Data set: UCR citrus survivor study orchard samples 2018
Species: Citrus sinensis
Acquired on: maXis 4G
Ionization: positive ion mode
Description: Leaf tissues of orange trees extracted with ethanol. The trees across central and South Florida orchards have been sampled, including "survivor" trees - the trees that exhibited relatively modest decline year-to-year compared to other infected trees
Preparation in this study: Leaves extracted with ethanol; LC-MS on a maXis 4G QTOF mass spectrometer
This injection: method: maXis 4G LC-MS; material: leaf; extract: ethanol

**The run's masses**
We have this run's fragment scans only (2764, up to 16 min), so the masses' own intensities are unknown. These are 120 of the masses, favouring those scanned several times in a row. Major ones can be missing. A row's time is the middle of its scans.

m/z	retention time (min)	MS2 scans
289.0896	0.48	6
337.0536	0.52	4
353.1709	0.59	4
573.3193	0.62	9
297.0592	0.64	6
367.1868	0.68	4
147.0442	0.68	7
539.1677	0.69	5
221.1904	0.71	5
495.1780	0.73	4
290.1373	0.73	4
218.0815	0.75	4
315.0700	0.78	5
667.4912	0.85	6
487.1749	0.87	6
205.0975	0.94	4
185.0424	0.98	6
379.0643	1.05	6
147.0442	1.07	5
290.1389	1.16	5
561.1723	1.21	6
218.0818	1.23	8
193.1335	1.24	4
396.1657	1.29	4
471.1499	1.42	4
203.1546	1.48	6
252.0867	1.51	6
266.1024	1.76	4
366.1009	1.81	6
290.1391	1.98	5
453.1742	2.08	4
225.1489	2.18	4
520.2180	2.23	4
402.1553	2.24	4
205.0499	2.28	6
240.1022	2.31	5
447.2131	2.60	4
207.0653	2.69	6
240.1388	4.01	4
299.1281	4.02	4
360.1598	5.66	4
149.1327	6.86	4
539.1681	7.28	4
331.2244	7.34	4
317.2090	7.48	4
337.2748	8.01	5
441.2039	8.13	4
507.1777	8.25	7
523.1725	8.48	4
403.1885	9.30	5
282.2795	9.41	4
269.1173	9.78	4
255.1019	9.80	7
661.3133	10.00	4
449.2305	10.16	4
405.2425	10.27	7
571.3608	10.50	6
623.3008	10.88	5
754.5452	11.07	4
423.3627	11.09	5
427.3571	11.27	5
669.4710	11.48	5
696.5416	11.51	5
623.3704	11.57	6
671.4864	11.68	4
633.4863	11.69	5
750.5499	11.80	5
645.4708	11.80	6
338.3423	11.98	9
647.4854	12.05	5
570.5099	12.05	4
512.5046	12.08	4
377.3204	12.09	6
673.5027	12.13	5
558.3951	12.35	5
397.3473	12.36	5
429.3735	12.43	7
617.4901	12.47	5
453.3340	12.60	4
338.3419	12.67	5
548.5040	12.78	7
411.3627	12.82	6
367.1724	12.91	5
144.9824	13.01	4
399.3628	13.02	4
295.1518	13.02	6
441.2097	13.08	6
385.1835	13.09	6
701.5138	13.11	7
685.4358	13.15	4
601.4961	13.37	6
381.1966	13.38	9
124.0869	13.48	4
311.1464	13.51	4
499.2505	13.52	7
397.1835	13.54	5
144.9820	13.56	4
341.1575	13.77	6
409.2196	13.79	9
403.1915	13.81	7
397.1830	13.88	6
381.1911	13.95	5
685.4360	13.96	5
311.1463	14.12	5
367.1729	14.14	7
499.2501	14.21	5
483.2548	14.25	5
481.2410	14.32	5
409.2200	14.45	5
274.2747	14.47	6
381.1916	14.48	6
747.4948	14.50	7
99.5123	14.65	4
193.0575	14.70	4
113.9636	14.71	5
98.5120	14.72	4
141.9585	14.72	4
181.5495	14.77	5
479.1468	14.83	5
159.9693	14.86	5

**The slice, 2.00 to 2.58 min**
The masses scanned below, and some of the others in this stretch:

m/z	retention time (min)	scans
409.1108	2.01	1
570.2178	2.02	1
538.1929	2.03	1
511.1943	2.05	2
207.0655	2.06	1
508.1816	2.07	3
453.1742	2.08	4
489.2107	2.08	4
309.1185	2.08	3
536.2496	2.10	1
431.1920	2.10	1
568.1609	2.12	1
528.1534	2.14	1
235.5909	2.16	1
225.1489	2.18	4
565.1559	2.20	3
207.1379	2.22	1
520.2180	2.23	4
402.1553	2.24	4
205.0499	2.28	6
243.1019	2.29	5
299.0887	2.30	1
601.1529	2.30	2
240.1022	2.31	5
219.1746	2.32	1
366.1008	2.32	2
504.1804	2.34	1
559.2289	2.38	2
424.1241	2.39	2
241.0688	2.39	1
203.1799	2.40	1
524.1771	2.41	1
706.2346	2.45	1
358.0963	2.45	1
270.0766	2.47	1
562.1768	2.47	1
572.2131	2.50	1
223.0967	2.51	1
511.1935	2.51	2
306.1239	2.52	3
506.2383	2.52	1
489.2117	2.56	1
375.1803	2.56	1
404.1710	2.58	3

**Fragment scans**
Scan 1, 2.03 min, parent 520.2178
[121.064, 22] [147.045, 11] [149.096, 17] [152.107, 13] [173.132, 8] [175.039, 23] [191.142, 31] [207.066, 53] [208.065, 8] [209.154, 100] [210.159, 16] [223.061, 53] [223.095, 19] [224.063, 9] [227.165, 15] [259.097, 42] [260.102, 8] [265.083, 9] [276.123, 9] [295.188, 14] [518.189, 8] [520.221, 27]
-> Likely formula C26H33NO10 ([M+H]+, ion C26H34NO10+). A better scan would help confirm this.
Structure candidates for C26H33NO10 [M+H]+, most likely first:
  CNCCc1ccc(OC2OC(COC(=O)C=Cc3cc(OC)c(O)c(OC)c3)C(O)C(O)C2O)cc1 (in silico) 19%
  other 81%
Peak assignments:
  121.064 C8H9O+
  149.096 C10H13O+
  152.107 C9H14NO+
  173.132 C13H17+
  175.039 C10H7O3+
  191.142 C13H19O+
  207.066 C11H11O4+
  223.061 C11H11O5+
  227.165 C13H23O3+
  259.097 C15H15O4+
  276.123 C15H18NO4+
  520.221 C26H34NO10+ precursor

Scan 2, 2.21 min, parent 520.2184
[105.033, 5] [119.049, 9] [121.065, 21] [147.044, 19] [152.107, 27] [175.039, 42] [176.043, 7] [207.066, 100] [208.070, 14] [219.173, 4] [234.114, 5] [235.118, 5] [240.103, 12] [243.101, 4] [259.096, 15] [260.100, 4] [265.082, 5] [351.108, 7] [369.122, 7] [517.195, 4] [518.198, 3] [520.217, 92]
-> Likely formula C26H33NO10 ([M+H]+, ion C26H34NO10+). Class: Cinnamic acids and derivatives.
Structure candidates for C26H33NO10 [M+H]+, most likely first:
  CNCCc1ccc(OC2OC(COC(=O)C=Cc3cc(OC)c(O)c(OC)c3)C(O)C(O)C2O)cc1 (in silico) 21%
  other 79%
Peak assignments:
  105.033 C7H5O+
  119.049 C8H7O+
  121.065 C8H9O+
  147.044 C9H7O2+
  152.107 C9H14NO+
  175.039 C10H7O3+
  207.066 C11H11O4+
  235.118 C10H19O6+
  243.101 C15H15O3+
  259.096 C15H15O4+
  351.108 C17H19O8+
  520.217 C26H34NO10+ precursor

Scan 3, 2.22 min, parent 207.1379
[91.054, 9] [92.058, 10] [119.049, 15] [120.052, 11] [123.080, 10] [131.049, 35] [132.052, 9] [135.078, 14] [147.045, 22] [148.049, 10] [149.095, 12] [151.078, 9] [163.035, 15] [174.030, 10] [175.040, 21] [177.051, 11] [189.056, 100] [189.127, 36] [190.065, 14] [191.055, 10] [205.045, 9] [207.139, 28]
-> Composition C13H19O2+; not identified further. Some main peaks are unassigned, so the spectrum may be mixed.

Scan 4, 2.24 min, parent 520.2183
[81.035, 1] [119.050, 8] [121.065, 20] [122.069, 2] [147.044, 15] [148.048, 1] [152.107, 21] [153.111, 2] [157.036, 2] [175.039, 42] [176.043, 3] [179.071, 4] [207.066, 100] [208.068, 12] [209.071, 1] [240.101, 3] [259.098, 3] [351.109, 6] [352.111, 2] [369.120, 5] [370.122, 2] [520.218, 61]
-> Likely formula C26H33NO10 ([M+H]+, ion C26H34NO10+).
Structure candidates for C26H33NO10 [M+H]+, most likely first:
  CNCCc1ccc(OC2OC(COC(=O)C=Cc3cc(OC)c(O)c(OC)c3)C(O)C(O)C2O)cc1 (in silico) 21%
  other 79%
Peak assignments:
  119.050 C8H7O+
  121.065 C8H9O+
  147.044 C9H7O2+
  152.107 C9H14NO+
  175.039 C10H7O3+
  207.066 C11H11O4+
  351.109 C17H19O8+
  520.218 C26H34NO10+ precursor

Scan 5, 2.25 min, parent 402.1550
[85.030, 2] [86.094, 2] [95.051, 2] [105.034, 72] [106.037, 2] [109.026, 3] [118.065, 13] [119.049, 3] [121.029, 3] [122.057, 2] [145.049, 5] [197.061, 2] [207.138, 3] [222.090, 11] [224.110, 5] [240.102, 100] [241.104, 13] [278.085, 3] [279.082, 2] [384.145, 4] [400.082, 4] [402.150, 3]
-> Ion formula probably C21H24NO7+. This ion alone may not settle the call.
Peak assignments:
  105.034 C7H5O+
  118.065 C8H8N+
  145.049 C6H9O4+
  240.102 C15H14NO2+
  402.150 C21H24NO7+ precursor

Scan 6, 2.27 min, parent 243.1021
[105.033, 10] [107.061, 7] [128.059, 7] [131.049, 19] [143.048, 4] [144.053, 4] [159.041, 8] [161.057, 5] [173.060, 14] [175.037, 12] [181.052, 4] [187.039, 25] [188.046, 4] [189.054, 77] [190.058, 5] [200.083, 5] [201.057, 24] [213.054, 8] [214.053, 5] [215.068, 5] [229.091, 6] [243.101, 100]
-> Composition C15H15O3+; not identified further.
Peak assignments:
  105.033 C7H5O+
  131.049 C9H7O+
  173.060 C11H9O2+ loss of C4H6O
  187.039 C11H7O3+ loss of C4H8
  189.054 C11H9O3+ loss of C4H6
  213.054 C13H9O3+ loss of C2H6
  243.101 C15H15O3+ precursor

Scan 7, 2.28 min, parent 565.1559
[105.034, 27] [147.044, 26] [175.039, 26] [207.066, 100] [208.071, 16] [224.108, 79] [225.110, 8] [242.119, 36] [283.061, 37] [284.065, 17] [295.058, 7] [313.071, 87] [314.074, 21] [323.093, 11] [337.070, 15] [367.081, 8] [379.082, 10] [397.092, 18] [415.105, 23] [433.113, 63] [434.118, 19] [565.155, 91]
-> Likely formula C26H28O14 ([M+H]+, ion C26H29O14+).
Peak assignments:
  105.034 C7H5O+
  147.044 C9H7O2+
  175.039 C10H7O3+
  207.066 C11H11O4+
  283.061 C16H11O5+
  313.071 C17H13O6+
  337.070 C19H13O6+
  367.081 C20H15O7+
  397.092 C21H17O8+
  433.113 C21H21O10+
  565.155 C26H29O14+ precursor

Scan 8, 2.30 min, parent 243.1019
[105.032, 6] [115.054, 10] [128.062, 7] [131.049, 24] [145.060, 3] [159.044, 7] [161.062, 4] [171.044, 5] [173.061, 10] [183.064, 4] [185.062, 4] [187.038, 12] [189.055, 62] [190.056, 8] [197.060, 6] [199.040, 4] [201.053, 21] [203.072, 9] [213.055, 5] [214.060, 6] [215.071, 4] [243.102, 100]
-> Composition C15H15O3+; not identified further.
Peak assignments:
  115.054 C9H7+
  128.062 C10H8+•
  131.049 C9H7O+
  159.044 C10H7O2+ loss of C5H8O
  171.044 C11H7O2+ loss of C4H8O
  187.038 C11H7O3+ loss of C4H8
  189.055 C11H9O3+ loss of C4H6
  197.060 C13H9O2+ loss of C2H6O
  213.055 C13H9O3+ loss of C2H6
  215.071 C13H11O3+ loss of C2H4
  243.102 C15H15O3+ precursor

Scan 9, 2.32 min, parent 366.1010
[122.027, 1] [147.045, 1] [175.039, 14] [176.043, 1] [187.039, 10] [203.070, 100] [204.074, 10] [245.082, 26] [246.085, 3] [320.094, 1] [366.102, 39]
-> Composition C17H20NO6S+; not identified further.
Peak assignments:
  175.039 C10H7O3+
  187.039 C11H7O3+
  203.070 C12H11O3+
  245.082 C14H13O4+
  366.102 C17H20NO6S+ precursor

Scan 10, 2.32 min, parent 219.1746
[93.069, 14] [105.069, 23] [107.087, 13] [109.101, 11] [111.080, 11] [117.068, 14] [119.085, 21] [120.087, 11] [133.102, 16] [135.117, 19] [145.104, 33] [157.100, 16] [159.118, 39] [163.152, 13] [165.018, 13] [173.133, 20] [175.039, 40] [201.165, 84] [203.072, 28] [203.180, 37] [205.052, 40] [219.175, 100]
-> Composition C15H23O+; not identified further.

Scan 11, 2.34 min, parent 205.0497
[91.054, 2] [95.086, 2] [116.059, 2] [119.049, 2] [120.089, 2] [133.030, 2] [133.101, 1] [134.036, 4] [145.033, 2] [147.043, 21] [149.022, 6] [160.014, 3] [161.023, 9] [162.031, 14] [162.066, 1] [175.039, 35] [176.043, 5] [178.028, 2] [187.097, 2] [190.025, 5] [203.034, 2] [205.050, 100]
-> Composition C11H9O4+; not identified further.
Peak assignments:
  91.054 C7H7+
  119.049 C8H7O+ loss of C3H2O3
  134.036 C8H6O2+•
  147.043 C9H7O2+ loss of C2H2O2
  161.023 C9H5O3+ loss of C2H4O
  162.031 C9H6O3+•
  175.039 C10H7O3+ loss of CH2O
  190.025 C10H6O4+•
  205.050 C11H9O4+ precursor

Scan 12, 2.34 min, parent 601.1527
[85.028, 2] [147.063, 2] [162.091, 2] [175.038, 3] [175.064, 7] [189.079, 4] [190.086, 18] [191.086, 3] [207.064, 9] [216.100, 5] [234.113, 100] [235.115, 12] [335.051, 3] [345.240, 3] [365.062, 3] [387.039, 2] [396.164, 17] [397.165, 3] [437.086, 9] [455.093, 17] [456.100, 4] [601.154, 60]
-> Likely formula C27H30O14 ([M+Na]+, ion C27H30NaO14+). Some main peaks are unassigned, so the spectrum may be mixed.

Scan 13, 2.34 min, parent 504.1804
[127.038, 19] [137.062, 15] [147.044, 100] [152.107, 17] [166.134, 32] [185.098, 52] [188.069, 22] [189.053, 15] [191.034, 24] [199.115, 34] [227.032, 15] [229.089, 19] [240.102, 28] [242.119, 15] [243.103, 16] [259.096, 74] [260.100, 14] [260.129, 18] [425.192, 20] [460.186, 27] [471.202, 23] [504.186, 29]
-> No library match. Formula: undetermined.

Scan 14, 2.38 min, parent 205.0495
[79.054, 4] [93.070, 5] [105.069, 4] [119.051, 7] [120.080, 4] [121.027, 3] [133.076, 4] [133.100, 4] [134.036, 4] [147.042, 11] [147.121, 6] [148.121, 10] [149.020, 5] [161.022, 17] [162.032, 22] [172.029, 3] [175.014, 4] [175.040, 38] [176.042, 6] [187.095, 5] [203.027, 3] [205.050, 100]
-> Composition C11H9O4+; not identified further.

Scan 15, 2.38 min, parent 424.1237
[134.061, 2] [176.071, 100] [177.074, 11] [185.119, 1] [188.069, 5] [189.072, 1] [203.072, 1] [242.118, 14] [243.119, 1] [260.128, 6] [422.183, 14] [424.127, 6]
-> Likely formula C19H21NO10 ([M+H]+, ion C19H22NO10+).
Structure candidates for C19H21NO10 [M+H]+, most likely first:
  Cn1c(=O)cc(OC2OC(COC(=O)CC(=O)O)C(O)C(O)C2O)c2ccccc21 (in silico) 14%
  other 86%
Peak assignments:
  176.071 C10H10NO2+
  242.118 C15H16NO2+
  260.128 C15H18NO3+
  424.127 C19H22NO10+ precursor

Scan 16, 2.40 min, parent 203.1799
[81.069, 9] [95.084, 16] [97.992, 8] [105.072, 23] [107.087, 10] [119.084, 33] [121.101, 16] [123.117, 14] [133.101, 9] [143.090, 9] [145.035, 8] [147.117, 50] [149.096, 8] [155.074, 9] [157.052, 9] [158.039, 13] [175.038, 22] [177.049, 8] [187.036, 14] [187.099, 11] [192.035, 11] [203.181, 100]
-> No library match. Formula: undetermined. Neutral losses: C4H8 to 147.117. Fragments with one fitting formula: 147.117 C11H15+, 133.101 C10H13+, 123.117 C9H15+, 121.101 C9H13+.

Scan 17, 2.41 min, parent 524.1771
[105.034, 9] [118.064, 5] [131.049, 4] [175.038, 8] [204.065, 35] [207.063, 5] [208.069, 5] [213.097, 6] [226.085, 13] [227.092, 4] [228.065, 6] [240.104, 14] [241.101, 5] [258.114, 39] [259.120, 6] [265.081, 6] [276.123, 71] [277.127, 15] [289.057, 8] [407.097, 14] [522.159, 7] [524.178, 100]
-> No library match. Formula candidates: C21H32N3NaO9P+ 0.16. Fragments with one fitting formula: 118.064 C8H8N+.

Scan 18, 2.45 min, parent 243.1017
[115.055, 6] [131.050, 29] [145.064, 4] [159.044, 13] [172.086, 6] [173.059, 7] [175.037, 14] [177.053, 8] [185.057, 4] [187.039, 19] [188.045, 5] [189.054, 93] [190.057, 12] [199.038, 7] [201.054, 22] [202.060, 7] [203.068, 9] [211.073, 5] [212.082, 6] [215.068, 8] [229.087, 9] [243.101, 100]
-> Composition C15H15O3+; not identified further.
Peak assignments:
  131.050 C9H7O+
  145.064 C10H9O+ loss of C5H6O2
  159.044 C10H7O2+ loss of C5H8O
  173.059 C11H9O2+ loss of C4H6O
  187.039 C11H7O3+ loss of C4H8
  189.054 C11H9O3+ loss of C4H6
  199.038 C12H7O3+ loss of C3H8
  201.054 C12H9O3+ loss of C3H6
  243.101 C15H15O3+ precursor

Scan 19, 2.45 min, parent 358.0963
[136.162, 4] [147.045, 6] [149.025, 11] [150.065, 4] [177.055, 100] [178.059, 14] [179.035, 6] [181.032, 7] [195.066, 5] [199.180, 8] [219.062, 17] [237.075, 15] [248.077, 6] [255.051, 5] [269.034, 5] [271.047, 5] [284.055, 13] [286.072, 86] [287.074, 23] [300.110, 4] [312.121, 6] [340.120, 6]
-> Likely formula C15H19NO7S ([M+H]+, ion C15H20NO7S+). A better scan would help confirm this.
Peak assignments:
  177.055 C10H9O3+
  181.032 C9H9O2S+
  237.075 C12H13O5+
  248.077 C9H14NO7+
  255.051 C11H11O7+
  286.072 C15H12NO5+

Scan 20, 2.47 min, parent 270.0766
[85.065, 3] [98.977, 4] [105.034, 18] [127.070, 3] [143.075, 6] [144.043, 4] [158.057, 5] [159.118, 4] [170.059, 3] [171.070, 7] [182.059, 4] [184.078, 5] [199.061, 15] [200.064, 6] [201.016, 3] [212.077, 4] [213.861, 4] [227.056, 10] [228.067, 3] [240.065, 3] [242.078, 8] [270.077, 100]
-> Ion formula probably C15H12NO4+.

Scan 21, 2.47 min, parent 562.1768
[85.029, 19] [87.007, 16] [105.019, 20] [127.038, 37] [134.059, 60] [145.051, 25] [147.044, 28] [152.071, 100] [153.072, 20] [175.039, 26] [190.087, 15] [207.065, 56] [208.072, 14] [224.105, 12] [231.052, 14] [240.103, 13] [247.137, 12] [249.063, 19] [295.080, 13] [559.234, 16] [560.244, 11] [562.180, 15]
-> Likely formula C23H31NO15 ([M+H]+, ion C23H32NO15+).
Peak assignments:
  85.029 C4H5O2+
  87.007 C3H3O3+
  105.019 C3H5O4+
  127.038 C6H7O3+
  134.059 C8H8NO+
  147.044 C9H7O2+
  152.071 C8H10NO2+
  175.039 C10H7O3+
  207.065 C11H11O4+
  208.072 C11H12O4+•
  224.105 C12H16O4+•
  231.052 C12H9NO4+•
  240.103 C15H14NO2+
  249.063 C12H11NO5+•
  295.080 C14H15O7+
  562.180 C23H32NO15+ precursor

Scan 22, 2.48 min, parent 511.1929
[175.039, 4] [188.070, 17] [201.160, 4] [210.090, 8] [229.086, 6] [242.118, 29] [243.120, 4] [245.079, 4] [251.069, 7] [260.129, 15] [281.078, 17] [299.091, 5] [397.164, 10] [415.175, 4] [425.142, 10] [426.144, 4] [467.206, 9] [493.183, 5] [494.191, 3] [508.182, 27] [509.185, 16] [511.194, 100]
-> Ion formula probably C26H32NaO9+. A better scan would help confirm this.

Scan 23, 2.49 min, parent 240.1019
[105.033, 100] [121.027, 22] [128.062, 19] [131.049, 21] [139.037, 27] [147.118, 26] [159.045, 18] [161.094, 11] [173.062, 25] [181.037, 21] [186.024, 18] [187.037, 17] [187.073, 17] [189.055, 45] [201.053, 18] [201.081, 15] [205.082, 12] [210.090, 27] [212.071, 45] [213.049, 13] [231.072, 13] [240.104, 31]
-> Ion formula probably C15H14NO2+. Some main peaks are unassigned, so the spectrum may be mixed.

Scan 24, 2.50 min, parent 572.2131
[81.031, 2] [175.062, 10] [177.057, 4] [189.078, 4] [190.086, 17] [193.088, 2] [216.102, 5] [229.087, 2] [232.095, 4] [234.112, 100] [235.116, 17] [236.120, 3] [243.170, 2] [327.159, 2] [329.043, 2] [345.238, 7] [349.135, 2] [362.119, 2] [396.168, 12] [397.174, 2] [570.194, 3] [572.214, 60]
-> Ion formula probably C29H34NO11+.
Peak assignments:
  175.062 C10H9NO2+•
  190.086 C11H12NO2+
  216.102 C13H14NO2+
  234.112 C13H16NO3+
  572.214 C29H34NO11+ precursor

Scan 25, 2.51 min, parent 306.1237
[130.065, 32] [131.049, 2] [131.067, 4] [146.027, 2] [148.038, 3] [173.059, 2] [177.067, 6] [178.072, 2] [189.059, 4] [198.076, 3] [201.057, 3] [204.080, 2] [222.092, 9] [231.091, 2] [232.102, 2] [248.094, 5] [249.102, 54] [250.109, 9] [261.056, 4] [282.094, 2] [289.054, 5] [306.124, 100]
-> Likely formula C18H15N3O2 ([M+H]+, ion C18H16N3O2+).
Peak assignments:
  130.065 C9H8N+
  131.049 C9H7O+
  222.092 C15H12NO+ loss of C3H4N2O
  248.094 C16H12N2O+•
  249.102 C16H13N2O+ loss of C2H3NO
  250.109 C16H14N2O+•
  306.124 C18H16N3O2+ precursor

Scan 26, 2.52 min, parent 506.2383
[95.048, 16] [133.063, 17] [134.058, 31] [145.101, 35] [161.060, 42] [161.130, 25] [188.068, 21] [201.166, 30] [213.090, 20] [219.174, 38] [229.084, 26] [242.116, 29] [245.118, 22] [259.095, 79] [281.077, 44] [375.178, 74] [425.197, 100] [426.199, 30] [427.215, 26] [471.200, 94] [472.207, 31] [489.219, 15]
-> Likely formula C26H32O9 ([M+NH4]+, ion C26H36NO9+).
Structure candidates for C26H32O9 [M+NH4]+, most likely first:
  Ichangin, CC(C)(O)C1CC(=O)C2(C)C(CCC3(C)C(c4ccoc4)OC(=O)C4OC432)C12COC(=O)CC2O 18%
  other 82%
Peak assignments:
  145.101 C11H13+
  161.060 C10H9O2+
  213.090 C14H13O2+
  219.174 C15H23O+
  245.118 C15H17O3+
  259.095 C15H15O4+
  425.197 C25H29O6+
  471.200 C26H31O8+ loss of H2O + NH3
  472.207 C26H32O8+•

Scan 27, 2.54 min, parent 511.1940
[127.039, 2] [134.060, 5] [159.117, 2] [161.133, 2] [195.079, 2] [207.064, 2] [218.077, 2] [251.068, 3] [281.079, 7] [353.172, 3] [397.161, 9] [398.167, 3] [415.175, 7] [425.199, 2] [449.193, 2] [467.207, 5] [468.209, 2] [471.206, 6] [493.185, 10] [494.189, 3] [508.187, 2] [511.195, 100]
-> Elutes with scan 26, and the two masses fit one molecule, C26H32O9, as [M+NH4]+ there and [M+Na]+ here. So this ion is probably C26H32NaO9+.
Structure candidates for C26H32O9 [M+Na]+, most likely first:
  Ichangin, CC(C)(O)C1CC(=O)C2(C)C(CCC3(C)C(c4ccoc4)OC(=O)C4OC432)C12COC(=O)CC2O 29%
  CC1(C)OC(=O)CC(O)C2(C)C1CC(=O)C1(C)C2C(O)CC2(C)C(c3ccoc3)OC(=O)C3OC321 12%
  other 59%
Peak assignments:
  127.039 C6H7O3+
  159.117 C12H15+
  161.133 C12H17+
  207.064 C11H11O4+
  251.068 C14H12NaO3+
  353.172 C20H26NaO4+
  397.161 C21H26NaO6+
  415.175 C23H27O7+ loss of C3H5NaO2
  449.193 C25H30NaO6+ loss of CH2O3
  493.185 C26H30NaO8+ loss of H2O
  511.195 C26H32NaO9+ precursor

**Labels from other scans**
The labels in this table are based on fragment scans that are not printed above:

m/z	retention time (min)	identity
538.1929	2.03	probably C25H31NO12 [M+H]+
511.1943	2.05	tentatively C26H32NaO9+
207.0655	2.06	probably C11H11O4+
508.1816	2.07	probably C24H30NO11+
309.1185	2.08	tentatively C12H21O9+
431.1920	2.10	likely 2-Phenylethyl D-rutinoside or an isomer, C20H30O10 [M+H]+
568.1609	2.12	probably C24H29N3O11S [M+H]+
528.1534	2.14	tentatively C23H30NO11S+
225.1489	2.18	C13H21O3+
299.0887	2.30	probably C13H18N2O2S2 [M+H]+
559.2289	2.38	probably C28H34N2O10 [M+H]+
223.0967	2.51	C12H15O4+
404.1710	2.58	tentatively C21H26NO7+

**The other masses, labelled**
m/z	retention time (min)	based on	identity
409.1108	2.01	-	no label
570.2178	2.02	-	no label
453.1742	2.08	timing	probably [M+Na]+ of the molecule that gives 431.1920 (likely 2-Phenylethyl D-rutinoside or an isomer)
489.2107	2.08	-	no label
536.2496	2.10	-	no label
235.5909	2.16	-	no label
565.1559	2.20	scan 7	probably C26H28O14 [M+H]+
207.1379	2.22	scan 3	probably C13H19O2+ (the spectrum may be mixed)
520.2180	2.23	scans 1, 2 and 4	probably C26H33NO10 [M+H]+
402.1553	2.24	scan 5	tentatively C21H24NO7+
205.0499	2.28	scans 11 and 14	C11H9O4+
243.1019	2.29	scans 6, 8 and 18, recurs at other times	C15H15O3+ (perhaps background, or a peak's tail)
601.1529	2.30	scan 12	probably C27H30O14 [M+Na]+ (the spectrum may be mixed)
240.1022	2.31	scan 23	tentatively C15H14NO2+ (the spectrum may be mixed)
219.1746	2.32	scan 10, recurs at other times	probably C15H23O+ (perhaps background, or a peak's tail)
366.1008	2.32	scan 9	C17H20NO6S+
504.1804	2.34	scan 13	no label
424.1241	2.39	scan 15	probably C19H21NO10 [M+H]+
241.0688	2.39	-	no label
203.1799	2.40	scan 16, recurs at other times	no label (perhaps background, or a peak's tail)
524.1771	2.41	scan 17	no label
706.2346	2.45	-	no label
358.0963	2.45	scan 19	probably C15H19NO7S [M+H]+
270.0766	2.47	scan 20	tentatively C15H12NO4+
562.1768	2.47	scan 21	probably C23H31NO15 [M+H]+
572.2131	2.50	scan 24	tentatively C29H34NO11+
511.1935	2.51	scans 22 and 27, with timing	probably [M+Na]+ of the molecule that gives 506.2383 (C26H32O9)
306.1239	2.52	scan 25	probably C18H15N3O2 [M+H]+
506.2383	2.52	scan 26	probably C26H32O9 [M+NH4]+
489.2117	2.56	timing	probably [M+H]+ of the molecule that gives 506.2383 (C26H32O9)
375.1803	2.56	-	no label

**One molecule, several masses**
- At 2.10 min, 2 masses probably come from one molecule, likely 2-Phenylethyl D-rutinoside or an isomer (C20H30O10): 431.1920 [M+H]+ and 453.1742 [M+Na]+.
- At 2.52 min, 3 masses probably come from one molecule, C26H32O9: 506.2383 [M+NH4]+, 489.2117 [M+H]+ and 511.1935 [M+Na]+.